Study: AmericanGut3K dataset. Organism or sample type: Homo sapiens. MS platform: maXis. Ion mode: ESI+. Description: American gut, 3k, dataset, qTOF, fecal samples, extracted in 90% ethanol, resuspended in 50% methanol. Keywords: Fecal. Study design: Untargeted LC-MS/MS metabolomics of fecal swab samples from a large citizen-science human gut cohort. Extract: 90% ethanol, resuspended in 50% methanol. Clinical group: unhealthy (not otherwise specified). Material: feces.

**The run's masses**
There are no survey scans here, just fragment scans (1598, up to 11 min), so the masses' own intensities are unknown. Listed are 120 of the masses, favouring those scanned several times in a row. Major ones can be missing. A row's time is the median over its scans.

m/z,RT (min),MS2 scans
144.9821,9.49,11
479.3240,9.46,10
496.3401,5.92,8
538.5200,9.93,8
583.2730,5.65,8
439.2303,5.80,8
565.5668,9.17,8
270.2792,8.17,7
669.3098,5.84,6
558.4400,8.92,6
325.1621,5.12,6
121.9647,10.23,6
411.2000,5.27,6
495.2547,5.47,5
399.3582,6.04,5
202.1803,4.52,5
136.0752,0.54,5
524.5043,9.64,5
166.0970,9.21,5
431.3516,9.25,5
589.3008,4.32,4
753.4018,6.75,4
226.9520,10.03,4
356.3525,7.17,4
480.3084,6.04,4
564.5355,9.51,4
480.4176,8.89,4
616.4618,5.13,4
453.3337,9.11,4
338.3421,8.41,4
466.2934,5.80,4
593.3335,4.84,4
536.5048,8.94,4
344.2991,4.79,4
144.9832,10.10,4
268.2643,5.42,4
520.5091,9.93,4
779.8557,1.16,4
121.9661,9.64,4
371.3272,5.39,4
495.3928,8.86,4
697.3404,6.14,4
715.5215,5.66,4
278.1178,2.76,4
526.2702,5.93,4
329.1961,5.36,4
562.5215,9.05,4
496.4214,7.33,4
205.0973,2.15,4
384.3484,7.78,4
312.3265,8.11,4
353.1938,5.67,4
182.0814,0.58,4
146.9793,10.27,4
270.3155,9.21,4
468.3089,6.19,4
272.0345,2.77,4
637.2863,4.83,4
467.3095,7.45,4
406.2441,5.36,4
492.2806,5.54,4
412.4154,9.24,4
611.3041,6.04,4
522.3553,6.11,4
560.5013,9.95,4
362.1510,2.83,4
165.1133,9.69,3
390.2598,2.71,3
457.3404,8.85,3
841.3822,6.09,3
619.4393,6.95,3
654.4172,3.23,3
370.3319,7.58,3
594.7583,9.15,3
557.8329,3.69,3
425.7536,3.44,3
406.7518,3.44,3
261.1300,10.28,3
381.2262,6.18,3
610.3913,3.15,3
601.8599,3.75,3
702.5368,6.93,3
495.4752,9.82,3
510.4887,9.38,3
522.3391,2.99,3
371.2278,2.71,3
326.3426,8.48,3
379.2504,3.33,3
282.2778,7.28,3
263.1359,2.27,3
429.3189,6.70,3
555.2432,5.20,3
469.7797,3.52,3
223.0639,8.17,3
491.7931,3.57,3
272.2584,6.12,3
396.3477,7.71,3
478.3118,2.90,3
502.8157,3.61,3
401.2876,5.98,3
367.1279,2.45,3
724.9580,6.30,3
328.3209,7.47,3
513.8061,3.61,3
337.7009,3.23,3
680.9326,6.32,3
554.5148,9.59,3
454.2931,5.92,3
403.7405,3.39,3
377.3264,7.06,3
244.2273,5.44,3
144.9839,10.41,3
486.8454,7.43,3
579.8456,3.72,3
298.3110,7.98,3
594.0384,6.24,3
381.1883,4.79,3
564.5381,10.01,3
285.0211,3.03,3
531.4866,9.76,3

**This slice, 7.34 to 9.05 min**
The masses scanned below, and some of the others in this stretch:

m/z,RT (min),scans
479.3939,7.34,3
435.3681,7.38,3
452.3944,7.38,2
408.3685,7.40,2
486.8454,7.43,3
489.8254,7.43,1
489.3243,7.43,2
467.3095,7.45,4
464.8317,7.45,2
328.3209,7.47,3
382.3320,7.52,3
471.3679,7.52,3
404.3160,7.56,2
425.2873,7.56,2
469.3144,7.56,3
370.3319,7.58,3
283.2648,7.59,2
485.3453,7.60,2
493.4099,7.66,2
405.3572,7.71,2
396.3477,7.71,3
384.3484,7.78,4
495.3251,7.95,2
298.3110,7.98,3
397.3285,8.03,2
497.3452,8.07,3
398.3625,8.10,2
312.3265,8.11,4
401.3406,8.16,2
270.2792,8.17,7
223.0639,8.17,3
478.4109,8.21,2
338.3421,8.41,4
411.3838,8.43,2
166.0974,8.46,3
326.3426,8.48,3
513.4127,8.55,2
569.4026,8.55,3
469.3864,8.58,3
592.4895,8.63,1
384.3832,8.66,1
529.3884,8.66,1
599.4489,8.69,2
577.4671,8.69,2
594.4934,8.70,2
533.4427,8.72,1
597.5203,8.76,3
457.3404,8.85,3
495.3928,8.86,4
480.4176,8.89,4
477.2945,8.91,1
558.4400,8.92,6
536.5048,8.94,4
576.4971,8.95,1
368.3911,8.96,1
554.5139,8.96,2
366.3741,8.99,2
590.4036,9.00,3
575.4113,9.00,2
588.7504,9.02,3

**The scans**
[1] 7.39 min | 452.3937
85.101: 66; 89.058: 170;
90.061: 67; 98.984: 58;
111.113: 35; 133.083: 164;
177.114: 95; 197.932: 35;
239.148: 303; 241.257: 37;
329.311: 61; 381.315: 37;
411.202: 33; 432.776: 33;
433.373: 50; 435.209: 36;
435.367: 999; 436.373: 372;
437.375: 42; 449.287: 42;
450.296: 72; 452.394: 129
Likely formula C24H50O6 ([M+NH4]+, ion C24H54NO6+). Estimated probability 0.90. Class: Organooxygen compounds. This scan alone may not settle the call.
Possible structures for C24H50O6 [M+NH4]+ (probability): CCCCCCCCCCCCCCOCCOCCOCCOCCOCCO, p=0.47; none of these, p=0.53
Assigned peaks: 85.101 C6H13+; 239.148 C10H23O6+; 435.367 C24H51O6+ (loss of NH3); 452.394 C24H54NO6+ (precursor)

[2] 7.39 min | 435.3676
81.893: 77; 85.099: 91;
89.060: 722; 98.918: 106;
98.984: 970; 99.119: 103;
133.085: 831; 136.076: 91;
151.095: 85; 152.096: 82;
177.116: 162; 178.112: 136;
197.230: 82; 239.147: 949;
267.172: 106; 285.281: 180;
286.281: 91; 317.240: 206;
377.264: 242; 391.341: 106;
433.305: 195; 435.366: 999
Elutes with scan 1, and together they fit one molecule, C24H50O6, as [M+NH4]+ there and [M+H]+ here. So this ion is probably C24H51O6+.
Possible structures for C24H50O6 [M+H]+ (probability): CCCCCCCCCCCCCCOCCOCCOCCOCCOCCO, p=0.32; CCCCCCCCOCCOCCOCCOCCOCCOCCCCCC, p=0.13; CCCCCCCCCCOCCOCCOCCOCCOCCOCCCC, p=0.04; CCCCCCCOCCOCCOCCOCCOCCOCCCCCCC, p=0.03; none of these, p=0.48
Assigned peaks: 239.147 C10H23O6+ (loss of C14H28); 391.341 C22H47O5+ (loss of C2H4O); 435.366 C24H51O6+ (precursor)

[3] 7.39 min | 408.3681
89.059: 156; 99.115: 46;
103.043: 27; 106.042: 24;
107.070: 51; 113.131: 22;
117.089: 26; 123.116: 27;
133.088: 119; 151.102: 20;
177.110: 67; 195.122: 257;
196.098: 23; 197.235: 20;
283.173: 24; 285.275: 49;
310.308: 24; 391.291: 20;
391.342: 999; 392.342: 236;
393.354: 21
Tentatively 2-[2-[2-(2-tetradecoxyethoxy)ethoxy]ethoxy]ethanol, CCCCCCCCCCCCCCOCCOCCOCCOCCO or a related isomer (C22H46O5, [M+NH4]+). Estimated probability 0.60. Class: Organooxygen compounds.
Assigned peaks: 107.070 C4H11O3+; 195.122 C8H19O5+; 391.342 C22H47O5+ (loss of NH3)

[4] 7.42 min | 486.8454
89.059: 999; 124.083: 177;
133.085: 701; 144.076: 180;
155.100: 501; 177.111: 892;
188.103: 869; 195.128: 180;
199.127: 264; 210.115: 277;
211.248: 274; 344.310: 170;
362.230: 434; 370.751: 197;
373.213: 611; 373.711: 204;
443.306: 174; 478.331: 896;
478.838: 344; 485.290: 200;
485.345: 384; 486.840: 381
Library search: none. No confident formula. Fragments with one fitting formula: 144.076 C5H10N3O2+, 89.059 C4H9O2+.

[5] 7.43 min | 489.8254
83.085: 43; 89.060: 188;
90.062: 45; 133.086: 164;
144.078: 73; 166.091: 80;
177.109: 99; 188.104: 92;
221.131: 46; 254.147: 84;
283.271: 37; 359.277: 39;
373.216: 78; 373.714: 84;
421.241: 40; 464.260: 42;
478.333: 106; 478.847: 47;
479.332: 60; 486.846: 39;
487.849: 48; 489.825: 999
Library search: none. No confident formula. Fragments with one fitting formula: 89.060 C4H9O2+, 83.085 C6H11+.

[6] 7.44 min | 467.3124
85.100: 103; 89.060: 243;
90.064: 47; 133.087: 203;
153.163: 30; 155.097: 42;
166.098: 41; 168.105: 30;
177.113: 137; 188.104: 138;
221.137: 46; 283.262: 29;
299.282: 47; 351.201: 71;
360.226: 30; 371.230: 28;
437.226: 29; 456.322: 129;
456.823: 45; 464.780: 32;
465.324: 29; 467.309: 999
Ion formula probably C23H48O7P+. This scan alone may not settle the call.

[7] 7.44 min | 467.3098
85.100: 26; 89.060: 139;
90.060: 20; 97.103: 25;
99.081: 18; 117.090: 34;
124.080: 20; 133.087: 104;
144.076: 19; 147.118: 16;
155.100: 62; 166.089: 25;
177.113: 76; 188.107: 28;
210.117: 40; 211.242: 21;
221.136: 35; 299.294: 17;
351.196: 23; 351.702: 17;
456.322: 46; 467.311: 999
Ion formula probably C23H48O7P+. This scan alone may not settle the call.

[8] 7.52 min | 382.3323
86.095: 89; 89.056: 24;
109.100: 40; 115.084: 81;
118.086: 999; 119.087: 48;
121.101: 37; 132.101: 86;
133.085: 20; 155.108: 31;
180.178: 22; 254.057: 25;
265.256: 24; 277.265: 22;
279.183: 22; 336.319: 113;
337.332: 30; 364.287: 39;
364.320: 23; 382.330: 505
Likely the lipid FA 18:1 amide of valine (C23H43NO3, [M+H]+). This scan alone may not settle the call. Estimated probability 0.70.
Assigned peaks: 118.086 C5H12NO2+; 132.101 C6H14NO2+; 382.330 C23H44NO3+ (precursor)

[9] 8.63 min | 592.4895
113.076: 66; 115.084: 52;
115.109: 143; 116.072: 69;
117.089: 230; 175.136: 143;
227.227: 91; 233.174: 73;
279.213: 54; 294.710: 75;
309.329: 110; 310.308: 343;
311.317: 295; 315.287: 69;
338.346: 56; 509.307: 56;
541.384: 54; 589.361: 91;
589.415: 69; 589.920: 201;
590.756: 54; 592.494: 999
Ion formula probably C34H67NNaO5+. Another ion of the same compound would help confirm this.

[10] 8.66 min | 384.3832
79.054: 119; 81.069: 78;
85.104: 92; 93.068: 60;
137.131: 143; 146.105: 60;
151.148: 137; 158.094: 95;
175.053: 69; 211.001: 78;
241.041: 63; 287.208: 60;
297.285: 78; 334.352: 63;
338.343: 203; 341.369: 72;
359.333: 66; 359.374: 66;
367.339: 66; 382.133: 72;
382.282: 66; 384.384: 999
Composition C24H50NO2+; not identified further.

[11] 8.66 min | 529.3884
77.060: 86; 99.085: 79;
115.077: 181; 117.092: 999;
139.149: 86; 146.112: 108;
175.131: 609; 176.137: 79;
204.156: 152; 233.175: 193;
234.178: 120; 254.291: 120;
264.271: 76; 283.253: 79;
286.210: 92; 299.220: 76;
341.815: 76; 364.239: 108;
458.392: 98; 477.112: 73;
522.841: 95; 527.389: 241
Ion formula probably C33H53O5+. This scan alone may not settle the call.

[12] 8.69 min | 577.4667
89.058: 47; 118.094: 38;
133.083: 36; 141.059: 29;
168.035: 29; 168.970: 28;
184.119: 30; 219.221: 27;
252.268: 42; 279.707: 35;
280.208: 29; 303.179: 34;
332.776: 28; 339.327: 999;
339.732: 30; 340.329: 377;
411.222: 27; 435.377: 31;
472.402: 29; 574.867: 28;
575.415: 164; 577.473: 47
Ion formula probably C32H65O8+. Estimated probability 0.80.
Possible structures for C32H64O8 [M+H]+ (probability): CCCCCCCCCCCCCCCCCC(=O)OCCCCOCCOCCOCCOCCOCCO, p=0.19; CCCCCCCCC=CCCCCCCCCOCCOCCOCCOCCOCCOCCOCCO, p=0.06; none of these, p=0.75
Assigned peaks: 339.327 C22H43O2+; 577.473 C32H65O8+ (precursor)

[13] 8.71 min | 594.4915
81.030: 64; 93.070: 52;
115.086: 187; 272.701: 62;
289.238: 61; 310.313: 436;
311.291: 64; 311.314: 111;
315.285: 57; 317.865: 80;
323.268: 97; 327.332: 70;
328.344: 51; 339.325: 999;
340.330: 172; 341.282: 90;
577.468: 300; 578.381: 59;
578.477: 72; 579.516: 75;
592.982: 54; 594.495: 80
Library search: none. No confident formula. Fragments with one fitting formula: 115.086 C5H11N2O+, 93.070 C7H9+.

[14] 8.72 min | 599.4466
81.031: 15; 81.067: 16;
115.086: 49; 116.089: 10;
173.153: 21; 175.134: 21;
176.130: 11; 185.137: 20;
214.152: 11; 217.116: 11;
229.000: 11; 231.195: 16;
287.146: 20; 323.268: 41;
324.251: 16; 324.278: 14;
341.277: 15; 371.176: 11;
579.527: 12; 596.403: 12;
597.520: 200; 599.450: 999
Ion formula probably C32H64NaO8+. This scan alone may not settle the call.

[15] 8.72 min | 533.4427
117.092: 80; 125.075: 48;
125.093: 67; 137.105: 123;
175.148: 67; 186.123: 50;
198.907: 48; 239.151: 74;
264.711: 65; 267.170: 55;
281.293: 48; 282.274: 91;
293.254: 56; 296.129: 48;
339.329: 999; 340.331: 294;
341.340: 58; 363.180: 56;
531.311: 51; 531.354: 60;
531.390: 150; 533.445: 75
Ion formula probably C30H61O7+. This scan alone may not settle the call.

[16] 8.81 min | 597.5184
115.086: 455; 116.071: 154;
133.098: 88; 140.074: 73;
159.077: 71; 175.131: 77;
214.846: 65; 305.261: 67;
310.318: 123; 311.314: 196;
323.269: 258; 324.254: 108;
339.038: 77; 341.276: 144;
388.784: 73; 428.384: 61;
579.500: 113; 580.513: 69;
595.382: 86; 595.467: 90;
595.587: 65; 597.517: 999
Ion formula probably C35H69N2O5+.

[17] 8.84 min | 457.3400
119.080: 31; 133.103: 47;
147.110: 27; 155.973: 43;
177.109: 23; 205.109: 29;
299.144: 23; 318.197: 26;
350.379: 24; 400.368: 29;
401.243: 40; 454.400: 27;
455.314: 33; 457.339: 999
Ion formula probably C28H45N2O3+. This scan alone may not settle the call.

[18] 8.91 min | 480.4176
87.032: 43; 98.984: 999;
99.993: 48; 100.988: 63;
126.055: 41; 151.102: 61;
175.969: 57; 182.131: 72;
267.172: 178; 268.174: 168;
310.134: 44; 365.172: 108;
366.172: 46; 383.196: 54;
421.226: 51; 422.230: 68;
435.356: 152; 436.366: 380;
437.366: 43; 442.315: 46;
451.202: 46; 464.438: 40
Likely formula C26H55O4P ([M+NH4]+, ion C26H59NO4P+). Estimated probability 0.76. Class: Organic phosphoric acids and derivatives.
Assigned peaks: 98.984 H4O4P+; 267.172 C12H28O4P+; 435.356 C24H52O4P+ (loss of C2H7N)

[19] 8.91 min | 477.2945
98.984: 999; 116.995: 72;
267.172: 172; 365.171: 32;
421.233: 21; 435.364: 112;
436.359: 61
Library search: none. Candidate ion formulas, none certain: C22H47NaO7P+, score 0.26.

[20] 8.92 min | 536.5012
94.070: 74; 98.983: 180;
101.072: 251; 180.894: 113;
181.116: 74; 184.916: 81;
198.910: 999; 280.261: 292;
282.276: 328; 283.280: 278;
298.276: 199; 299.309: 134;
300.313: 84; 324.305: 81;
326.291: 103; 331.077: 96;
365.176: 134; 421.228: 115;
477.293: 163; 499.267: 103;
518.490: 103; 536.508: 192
Composition C34H66NO3+; not identified further. This scan alone may not settle the call. Much of the strong signal is not assigned to this ion.

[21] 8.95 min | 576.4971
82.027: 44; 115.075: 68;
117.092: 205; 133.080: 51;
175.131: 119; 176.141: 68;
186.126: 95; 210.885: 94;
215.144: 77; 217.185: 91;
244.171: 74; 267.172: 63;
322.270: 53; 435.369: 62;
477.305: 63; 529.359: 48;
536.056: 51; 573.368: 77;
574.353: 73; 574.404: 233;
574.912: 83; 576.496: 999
Composition C34H67NNaO4+; not identified further. Another ion of the same compound would help confirm this.

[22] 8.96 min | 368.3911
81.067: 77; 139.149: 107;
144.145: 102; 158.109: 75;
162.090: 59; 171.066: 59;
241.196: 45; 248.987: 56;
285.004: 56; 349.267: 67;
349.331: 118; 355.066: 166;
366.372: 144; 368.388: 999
Ion formula probably C24H50NO+. This scan alone may not settle the call.

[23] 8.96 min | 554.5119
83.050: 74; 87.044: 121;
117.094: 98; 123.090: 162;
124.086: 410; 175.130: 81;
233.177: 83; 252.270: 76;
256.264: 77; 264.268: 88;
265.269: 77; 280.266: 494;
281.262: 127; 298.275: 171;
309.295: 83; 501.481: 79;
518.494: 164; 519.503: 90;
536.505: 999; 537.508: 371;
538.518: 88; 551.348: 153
Likely formula C34H67NO4 ([M+H]+, ion C34H68NO4+). Estimated probability 0.91.
Assigned peaks: 83.050 C5H7O+; 87.044 C4H7O2+; 256.264 C16H34NO+; 264.268 C18H34N+; 298.275 C18H36NO2+; 518.494 C34H64NO2+ (loss of 2 H2O); 536.505 C34H66NO3+ (loss of H2O)

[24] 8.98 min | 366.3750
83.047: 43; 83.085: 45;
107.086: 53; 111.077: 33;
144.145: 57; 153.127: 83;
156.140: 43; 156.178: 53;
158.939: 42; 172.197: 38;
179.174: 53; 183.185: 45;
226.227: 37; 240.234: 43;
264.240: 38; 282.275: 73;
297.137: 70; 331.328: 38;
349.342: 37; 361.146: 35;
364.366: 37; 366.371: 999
Composition C24H48NO+; not identified further. This scan alone may not settle the call.

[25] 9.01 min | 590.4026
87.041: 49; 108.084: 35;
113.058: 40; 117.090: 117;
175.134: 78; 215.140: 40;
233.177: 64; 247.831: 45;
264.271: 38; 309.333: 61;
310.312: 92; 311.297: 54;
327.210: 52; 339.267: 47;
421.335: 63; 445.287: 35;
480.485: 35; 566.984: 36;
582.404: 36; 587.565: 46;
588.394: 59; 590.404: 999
Ion formula probably C32H57NNaO7+. Another ion of the same compound would help confirm this.

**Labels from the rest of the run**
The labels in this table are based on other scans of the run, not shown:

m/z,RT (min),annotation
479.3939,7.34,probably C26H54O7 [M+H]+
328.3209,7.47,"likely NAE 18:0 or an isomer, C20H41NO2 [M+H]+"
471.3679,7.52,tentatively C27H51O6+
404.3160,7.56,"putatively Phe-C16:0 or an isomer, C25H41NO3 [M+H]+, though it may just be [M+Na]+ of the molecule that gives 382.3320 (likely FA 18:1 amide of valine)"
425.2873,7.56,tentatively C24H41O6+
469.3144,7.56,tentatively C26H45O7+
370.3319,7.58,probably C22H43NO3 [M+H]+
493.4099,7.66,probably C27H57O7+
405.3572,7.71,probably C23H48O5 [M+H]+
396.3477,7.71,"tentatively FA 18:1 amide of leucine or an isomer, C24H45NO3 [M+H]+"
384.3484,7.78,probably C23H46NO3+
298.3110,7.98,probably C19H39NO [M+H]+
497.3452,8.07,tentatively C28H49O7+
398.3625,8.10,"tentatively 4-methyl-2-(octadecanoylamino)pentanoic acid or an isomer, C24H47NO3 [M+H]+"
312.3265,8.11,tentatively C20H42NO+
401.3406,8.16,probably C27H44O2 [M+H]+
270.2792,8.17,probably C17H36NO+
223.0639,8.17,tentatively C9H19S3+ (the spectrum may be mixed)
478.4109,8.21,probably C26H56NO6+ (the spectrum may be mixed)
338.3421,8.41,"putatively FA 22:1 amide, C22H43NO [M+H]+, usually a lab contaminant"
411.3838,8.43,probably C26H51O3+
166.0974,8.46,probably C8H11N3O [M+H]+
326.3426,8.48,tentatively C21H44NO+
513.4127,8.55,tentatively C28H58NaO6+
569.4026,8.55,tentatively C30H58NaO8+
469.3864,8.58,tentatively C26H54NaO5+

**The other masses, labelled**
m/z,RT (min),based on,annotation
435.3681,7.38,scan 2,probably C24H50O6 [M+H]+
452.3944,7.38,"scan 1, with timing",probably [M+NH4]+ of the molecule that gives 435.3681 (C24H50O6)
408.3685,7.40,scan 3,"tentatively 2-[2-[2-(2-tetradecoxyethoxy)ethoxy]ethoxy]ethanol or an isomer, C22H46O5 [M+NH4]+, usually a lab contaminant"
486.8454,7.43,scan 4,unknown
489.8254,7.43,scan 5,unknown
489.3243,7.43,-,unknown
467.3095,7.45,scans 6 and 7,tentatively C23H48O7P+
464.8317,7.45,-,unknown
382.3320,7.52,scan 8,"likely FA 18:1 amide of valine, C23H43NO3 [M+H]+"
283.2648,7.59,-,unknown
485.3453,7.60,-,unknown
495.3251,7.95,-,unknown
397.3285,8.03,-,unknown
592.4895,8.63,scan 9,tentatively C34H67NNaO5+
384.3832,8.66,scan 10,probably C24H50NO2+
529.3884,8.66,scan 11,tentatively C33H53O5+
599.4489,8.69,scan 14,tentatively C32H64NaO8+
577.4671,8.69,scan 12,tentatively C32H65O8+
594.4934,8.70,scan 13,unknown
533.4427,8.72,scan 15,tentatively C30H61O7+
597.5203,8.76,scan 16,tentatively C35H69N2O5+
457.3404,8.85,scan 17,tentatively C28H45N2O3+
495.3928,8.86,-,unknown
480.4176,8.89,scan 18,probably C26H55O4P [M+NH4]+
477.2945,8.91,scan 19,unknown
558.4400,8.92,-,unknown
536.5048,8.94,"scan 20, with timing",probably [M+H-H2O]+ of the molecule that gives 554.5139 (C34H67NO4)
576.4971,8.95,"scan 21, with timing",probably [M+Na]+ of the molecule that gives 554.5139 (C34H67NO4)
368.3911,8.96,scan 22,tentatively C24H50NO+
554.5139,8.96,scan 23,probably C34H67NO4 [M+H]+
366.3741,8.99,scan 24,probably C24H48NO+
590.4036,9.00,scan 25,tentatively C32H57NNaO7+
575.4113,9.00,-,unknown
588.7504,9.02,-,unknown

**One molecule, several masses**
- At 7.38 min, 2 masses probably come from one molecule, C24H50O6: 435.3681 [M+H]+ and 452.3944 [M+NH4]+.
- At 8.96 min, 3 masses probably come from one molecule, C34H67NO4: 554.5139 [M+H]+, 576.4971 [M+Na]+ and 536.5048 [M+H-H2O]+.